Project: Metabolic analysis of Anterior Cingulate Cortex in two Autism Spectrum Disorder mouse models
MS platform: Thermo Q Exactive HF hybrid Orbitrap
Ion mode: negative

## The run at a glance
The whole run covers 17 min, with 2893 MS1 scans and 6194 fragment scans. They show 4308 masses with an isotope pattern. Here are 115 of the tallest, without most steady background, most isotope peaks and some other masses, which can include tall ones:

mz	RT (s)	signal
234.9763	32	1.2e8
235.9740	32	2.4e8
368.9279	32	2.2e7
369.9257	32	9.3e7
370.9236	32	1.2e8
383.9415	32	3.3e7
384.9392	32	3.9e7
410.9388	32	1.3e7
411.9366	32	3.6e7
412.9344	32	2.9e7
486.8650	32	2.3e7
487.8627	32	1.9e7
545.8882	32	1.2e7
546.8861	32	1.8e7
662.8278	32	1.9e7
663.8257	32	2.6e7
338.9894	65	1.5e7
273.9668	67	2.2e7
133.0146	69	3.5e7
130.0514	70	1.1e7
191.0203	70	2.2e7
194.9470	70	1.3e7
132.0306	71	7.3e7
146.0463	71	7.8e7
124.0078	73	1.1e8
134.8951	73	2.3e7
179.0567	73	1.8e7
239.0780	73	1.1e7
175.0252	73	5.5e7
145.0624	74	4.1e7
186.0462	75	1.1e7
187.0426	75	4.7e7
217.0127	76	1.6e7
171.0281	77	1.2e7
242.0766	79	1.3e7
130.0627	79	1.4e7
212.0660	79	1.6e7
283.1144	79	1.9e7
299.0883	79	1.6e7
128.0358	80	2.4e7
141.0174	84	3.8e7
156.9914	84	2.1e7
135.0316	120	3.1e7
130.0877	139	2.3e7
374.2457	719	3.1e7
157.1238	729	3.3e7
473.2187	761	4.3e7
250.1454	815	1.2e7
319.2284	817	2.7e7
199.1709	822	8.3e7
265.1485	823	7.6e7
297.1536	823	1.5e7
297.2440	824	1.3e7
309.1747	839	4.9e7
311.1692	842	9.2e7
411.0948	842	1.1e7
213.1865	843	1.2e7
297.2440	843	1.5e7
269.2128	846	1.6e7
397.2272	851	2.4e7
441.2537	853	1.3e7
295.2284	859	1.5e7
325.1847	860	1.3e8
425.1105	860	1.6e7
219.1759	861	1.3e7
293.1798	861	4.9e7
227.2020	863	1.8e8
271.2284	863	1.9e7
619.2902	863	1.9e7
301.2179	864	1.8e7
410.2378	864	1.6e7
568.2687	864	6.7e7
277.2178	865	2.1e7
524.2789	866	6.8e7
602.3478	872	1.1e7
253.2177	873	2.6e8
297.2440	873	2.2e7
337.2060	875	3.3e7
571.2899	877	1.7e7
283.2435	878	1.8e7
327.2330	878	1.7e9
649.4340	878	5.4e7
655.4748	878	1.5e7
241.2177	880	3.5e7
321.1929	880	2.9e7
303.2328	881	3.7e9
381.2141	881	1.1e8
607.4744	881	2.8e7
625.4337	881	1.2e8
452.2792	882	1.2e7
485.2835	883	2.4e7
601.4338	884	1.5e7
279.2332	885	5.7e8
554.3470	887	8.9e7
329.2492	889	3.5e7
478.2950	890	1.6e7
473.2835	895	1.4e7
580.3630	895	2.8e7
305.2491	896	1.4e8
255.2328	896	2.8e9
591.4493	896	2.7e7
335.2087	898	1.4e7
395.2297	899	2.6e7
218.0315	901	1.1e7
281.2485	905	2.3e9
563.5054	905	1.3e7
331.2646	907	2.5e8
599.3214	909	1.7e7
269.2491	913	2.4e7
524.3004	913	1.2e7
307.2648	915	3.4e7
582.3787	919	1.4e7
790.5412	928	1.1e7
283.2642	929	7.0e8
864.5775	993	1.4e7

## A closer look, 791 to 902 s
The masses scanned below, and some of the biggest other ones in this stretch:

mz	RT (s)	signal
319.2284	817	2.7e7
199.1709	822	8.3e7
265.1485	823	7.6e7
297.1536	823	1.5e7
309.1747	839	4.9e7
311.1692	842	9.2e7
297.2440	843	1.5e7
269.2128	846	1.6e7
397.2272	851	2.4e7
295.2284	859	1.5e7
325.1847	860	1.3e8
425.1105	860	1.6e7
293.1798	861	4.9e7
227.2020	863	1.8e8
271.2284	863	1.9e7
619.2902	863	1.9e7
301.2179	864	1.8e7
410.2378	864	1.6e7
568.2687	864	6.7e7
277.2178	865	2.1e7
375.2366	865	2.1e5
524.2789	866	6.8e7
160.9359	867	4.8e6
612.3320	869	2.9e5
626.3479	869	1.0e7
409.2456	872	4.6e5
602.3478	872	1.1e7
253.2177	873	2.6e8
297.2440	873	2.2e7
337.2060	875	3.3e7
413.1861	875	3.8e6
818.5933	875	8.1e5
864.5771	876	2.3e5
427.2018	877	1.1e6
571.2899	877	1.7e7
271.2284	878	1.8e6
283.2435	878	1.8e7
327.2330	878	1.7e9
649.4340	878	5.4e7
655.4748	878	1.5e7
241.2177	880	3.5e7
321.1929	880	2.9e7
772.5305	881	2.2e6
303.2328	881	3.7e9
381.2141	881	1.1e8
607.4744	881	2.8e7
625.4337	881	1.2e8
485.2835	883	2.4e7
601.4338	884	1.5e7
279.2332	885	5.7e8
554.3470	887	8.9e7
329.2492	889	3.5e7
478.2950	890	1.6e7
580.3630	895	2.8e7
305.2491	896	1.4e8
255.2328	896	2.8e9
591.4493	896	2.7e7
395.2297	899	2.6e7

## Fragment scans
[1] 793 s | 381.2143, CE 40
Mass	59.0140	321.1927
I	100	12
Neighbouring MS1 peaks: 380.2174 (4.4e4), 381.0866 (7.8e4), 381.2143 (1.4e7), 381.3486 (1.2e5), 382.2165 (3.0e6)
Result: Mass differences fit C2H4O2 to 321.1927. Tentative formulas, best first: C17H33O9- 0.84. If C17H33O9-: assigned ions: 321.1927 C15H29O7-, 59.0140 C2H3O2-.

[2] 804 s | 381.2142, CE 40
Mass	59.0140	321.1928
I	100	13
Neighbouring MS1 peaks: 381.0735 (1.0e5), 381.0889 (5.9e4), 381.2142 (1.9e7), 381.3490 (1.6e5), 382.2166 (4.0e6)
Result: Level 4: C17H33O9-.
Annotated peaks:
59.0140 C2H3O2-
321.1928 C15H29O7-

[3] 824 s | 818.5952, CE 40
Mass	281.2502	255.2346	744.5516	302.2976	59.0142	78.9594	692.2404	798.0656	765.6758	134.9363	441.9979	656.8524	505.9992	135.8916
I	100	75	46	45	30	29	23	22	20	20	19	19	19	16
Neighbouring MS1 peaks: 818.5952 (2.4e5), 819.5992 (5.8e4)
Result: Ion C44H85NO10P-, likely [M+CH3COO]- of C42H82NO8P; structure open.

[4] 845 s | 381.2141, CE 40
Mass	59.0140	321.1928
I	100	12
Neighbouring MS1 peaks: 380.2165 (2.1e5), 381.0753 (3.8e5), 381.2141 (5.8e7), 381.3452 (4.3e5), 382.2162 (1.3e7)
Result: Formula only (level 4): ion C17H33O9-; adduct uncertain.
Annotated peaks:
59.0140 C2H3O2-
321.1928 C15H29O7-

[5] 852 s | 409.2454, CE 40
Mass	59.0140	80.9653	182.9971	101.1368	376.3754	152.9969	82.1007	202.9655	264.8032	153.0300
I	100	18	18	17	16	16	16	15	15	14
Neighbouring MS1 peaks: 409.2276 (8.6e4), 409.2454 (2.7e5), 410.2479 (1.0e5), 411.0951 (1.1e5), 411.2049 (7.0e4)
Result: Tentative formulas, best first: C19H37O9- 0.28.

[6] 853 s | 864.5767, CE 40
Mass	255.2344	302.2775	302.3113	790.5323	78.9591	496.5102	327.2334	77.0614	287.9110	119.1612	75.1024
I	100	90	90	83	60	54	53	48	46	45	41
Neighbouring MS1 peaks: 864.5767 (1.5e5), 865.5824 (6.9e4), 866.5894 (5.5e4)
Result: Ion formula C48H83NO10P-; adduct and structure open. Confidence 0.94. Class: Glycerophospholipids. This scan alone may not settle the call.
Annotated peaks:
77.0614 C3H9O2-
78.9591 O3P-
255.2344 C16H31O2-
327.2334 C22H31O2-
496.5102 C32H66NO2-

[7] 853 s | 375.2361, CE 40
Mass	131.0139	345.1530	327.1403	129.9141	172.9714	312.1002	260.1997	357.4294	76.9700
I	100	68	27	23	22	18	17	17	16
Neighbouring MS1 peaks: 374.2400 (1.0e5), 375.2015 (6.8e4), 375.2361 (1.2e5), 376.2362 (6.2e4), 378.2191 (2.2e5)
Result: Best ion formula, uncertain: C23H33O4-. What was isolated is the M+2 isotope of that ion.

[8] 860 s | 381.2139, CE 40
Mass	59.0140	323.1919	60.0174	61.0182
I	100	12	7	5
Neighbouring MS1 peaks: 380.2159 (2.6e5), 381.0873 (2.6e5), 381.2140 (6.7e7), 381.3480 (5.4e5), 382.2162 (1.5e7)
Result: Best ion formula, uncertain: C17H33O9-. This scan alone may not settle the call. Confidence 0.76.
Annotated peaks:
59.0140 C2H3O2-

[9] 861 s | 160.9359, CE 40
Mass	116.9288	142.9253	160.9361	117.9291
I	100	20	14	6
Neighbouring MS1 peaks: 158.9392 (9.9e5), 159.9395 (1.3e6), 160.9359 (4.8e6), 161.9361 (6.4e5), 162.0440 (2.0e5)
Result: Likely inorganic or metal-containing ion. Confidence 0.80.

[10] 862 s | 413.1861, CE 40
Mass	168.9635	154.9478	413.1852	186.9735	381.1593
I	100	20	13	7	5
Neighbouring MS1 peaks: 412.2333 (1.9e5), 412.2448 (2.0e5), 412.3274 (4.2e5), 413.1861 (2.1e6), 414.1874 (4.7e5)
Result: Tentative formulas, best first: C17H33O9S- 0.25.

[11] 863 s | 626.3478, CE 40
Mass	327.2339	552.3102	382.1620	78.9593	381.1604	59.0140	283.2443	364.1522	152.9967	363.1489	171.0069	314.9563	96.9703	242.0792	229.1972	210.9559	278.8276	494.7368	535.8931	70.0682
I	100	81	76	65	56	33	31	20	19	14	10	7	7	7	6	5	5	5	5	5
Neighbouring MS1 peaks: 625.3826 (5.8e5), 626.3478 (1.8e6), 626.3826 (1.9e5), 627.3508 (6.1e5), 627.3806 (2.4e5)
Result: Tentatively the lipid LPC 22:6 (C30H50NO7P, [M+CH3COO]-). Confidence 0.62.
Annotated peaks:
59.0140 C2H3O2-
78.9593 O3P-
96.9703 H2O4P-
152.9967 C3H6O5P-
171.0069 C3H8O6P-
229.1972 C17H25-
283.2443 C21H31-
327.2339 C22H31O2-
552.3102 C29H47NO7P-

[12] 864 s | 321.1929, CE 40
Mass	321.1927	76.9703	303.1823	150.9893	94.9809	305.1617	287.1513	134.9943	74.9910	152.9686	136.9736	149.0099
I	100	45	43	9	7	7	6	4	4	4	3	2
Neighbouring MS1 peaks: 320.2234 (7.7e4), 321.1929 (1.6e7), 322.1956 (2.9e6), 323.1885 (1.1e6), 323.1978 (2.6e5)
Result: This mass peaks at the same time as that of scan 2, which has this ion among its fragments, so it may be a piece formed before the scan. Without that clue: Best ion formula, uncertain: C15H29O7-. This ion alone may not settle the call. Confidence 0.56.
Annotated peaks:
134.9943 C3H3O6-
149.0099 C4H5O6-
287.1513 C14H23O6-
303.1823 C15H27O6-
305.1617 C14H25O7-
321.1927 C15H29O7- precursor

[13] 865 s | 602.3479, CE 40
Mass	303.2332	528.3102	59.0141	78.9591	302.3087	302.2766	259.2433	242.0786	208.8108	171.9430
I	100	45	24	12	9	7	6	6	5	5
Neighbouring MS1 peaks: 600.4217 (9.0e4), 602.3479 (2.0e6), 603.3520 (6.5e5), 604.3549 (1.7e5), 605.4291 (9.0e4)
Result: Best ion formula, uncertain: C30H53NO9P-. Confidence 0.82. Class: Glycerophospholipids.
Annotated peaks:
59.0141 C2H3O2-
78.9591 O3P-
259.2433 C19H31-
303.2332 C20H31O2-
528.3102 C27H47NO7P-

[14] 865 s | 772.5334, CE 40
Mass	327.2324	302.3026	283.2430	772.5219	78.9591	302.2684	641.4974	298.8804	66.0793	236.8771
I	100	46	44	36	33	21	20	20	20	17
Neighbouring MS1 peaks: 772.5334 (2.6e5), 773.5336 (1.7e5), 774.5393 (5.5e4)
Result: Ion C45H75NO7P-, likely [M-H]- of C45H76NO7P; structure open. Confidence 0.90. Class: Glycerophospholipids. This scan alone may not settle the call.
Annotated peaks:
78.9591 O3P-
283.2430 C21H31-
327.2324 C15H36O5P-
641.4974 C44H65O3-
772.5219 C45H75NO7P- precursor

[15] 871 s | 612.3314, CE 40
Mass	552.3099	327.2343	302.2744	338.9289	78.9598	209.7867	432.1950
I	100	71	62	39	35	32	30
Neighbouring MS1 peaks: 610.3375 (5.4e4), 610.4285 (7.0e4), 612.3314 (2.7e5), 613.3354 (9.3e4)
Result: Comes out with scan 11, and together they fit one molecule, C30H50NO7P, as [M+CH3COO]- there and [M+HCOO]- here. lysophosphatidylcholine; LPC 22:6; C30H50NO7P; [M+HCOO]-.
Annotated peaks:
78.9598 O3P-
327.2343 C22H31O2-
552.3099 C29H47NO7P-

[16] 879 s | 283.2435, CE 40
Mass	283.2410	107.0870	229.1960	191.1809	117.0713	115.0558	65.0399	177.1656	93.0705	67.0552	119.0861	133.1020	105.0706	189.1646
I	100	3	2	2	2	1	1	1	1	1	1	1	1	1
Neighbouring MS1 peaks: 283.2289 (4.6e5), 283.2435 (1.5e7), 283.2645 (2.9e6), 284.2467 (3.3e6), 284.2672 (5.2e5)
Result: No annotation.

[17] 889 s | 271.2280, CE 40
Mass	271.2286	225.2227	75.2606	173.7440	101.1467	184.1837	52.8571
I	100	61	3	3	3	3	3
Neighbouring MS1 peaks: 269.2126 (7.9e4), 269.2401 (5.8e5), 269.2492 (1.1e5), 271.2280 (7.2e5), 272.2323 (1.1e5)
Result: Ion formula C16H31O3-; adduct and structure open. Confidence 0.98. Class: Fatty Acyls. This scan alone may not settle the call.
Annotated peaks:
225.2227 C15H29O-
271.2286 C16H31O3- precursor

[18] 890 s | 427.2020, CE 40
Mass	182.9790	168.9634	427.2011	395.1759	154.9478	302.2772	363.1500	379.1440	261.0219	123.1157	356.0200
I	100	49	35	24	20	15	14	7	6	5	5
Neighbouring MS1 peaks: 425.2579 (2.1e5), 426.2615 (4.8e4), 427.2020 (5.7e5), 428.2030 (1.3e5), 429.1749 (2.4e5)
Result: Mass differences fit CH4O to 395.1759. Tentative formulas, best first: C18H35O9S- 0.24.

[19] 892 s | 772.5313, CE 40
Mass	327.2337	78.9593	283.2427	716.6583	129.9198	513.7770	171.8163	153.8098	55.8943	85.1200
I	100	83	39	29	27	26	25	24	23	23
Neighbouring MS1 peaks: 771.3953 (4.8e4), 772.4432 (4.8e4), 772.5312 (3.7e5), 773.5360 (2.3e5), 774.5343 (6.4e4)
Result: Tentatively the lipid PE O-40:8 (C45H76NO7P, [M-H]-).

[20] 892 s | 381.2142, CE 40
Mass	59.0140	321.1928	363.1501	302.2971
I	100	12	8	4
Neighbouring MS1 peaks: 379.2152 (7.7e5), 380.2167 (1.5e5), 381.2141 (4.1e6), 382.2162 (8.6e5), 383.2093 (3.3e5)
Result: Best ion formula, uncertain: C17H33O9-. This scan alone may not settle the call. Confidence 0.76.
Annotated peaks:
59.0140 C2H3O2-
321.1928 C15H29O7-

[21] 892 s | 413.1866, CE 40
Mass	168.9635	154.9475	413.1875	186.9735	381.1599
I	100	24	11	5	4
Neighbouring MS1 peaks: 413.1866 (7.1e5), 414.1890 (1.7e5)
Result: Tentative formulas, best first: C17H33O9S- 0.15.

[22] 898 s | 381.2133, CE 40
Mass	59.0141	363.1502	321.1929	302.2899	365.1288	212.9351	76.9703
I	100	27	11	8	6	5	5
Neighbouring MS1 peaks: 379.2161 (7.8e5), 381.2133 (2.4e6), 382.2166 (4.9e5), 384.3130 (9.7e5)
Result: Mass differences fit C2H4O2 to 321.1929. Tentative formulas, best first: C17H33O9- 0.34.

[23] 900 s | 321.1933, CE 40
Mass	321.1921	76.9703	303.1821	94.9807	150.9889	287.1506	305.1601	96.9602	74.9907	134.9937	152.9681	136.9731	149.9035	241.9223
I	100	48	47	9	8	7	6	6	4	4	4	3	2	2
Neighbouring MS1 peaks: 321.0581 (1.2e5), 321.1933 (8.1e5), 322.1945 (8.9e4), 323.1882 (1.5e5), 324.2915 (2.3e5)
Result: This mass peaks at the same time as that of scan 2, whose fragments include this mass, so it may be a piece broken off in the ion source. Without that clue: Mass differences fit H2O to 303.1821. Tentative formulas, best first: C16H33O2S2- 0.10.

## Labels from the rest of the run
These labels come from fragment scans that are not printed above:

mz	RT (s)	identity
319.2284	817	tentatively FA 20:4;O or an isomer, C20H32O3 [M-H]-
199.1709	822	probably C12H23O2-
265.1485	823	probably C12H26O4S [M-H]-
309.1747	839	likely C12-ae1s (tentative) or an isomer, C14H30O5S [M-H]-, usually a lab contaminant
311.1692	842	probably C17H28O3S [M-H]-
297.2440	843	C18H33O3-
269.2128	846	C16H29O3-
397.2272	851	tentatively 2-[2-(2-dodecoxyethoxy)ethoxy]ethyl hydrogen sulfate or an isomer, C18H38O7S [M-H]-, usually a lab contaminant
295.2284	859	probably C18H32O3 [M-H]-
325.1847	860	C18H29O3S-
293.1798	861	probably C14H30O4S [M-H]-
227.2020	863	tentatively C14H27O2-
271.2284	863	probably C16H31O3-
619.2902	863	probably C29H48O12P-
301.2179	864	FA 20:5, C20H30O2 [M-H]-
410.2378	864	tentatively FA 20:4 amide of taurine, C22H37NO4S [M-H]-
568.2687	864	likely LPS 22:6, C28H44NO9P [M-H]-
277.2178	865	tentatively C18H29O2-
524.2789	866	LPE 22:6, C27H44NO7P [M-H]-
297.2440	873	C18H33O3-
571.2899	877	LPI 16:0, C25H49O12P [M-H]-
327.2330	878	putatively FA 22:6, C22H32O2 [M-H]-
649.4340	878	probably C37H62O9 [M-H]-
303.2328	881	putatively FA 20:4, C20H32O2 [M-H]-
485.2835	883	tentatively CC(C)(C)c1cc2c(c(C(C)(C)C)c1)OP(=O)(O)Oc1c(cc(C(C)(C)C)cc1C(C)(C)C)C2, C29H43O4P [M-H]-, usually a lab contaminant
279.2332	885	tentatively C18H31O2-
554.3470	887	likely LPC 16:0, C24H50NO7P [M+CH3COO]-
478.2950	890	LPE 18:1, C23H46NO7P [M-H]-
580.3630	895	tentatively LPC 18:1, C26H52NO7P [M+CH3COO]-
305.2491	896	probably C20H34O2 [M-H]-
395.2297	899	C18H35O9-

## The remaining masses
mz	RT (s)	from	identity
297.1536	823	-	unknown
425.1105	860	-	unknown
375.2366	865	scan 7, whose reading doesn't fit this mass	unknown
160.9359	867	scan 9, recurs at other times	probably an inorganic or metal-containing ion (perhaps background, or a peak's tail)
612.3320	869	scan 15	LPC 22:6, C30H50NO7P [M+HCOO]-
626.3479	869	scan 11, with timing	probably [M+CH3COO]- of the molecule that gives 612.3320 (LPC 22:6)
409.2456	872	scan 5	unknown
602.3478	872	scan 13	tentatively C30H53NO9P-
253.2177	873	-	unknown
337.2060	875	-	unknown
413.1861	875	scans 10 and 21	unknown
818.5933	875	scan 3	probably C42H82NO8P [M+CH3COO]-
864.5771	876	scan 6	probably C48H83NO10P-
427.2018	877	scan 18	unknown
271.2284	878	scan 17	probably C16H31O3-
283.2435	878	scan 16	unknown
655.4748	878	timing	probably [2M-H]- of the molecule that gives 327.2330 (putatively FA 22:6)
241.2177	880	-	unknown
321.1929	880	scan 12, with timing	C15H29O7-, probably an in-source fragment of the molecule that gives 381.2141 (C17H33O9-)
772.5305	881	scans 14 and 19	tentatively PE O-40:8, C45H76NO7P [M-H]-
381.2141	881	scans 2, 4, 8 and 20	C17H33O9-
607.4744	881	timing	probably [2M-H]- of the molecule that gives 303.2328 (putatively FA 20:4)
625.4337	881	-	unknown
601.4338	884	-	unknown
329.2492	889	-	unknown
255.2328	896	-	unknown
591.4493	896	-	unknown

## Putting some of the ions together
- At 869 s, 2 masses probably come from one molecule, LPC 22:6 (C30H50NO7P): 612.3320 [M+HCOO]- and 626.3479 [M+CH3COO]-.
- At 878 s, 2 masses probably come from one molecule, putatively FA 22:6 (C22H32O2): 327.2330 [M-H]- and 655.4748 [2M-H]-.
- At 881 s, 2 masses probably come from one molecule, putatively FA 20:4 (C20H32O2): 303.2328 [M-H]- and 607.4744 [2M-H]-.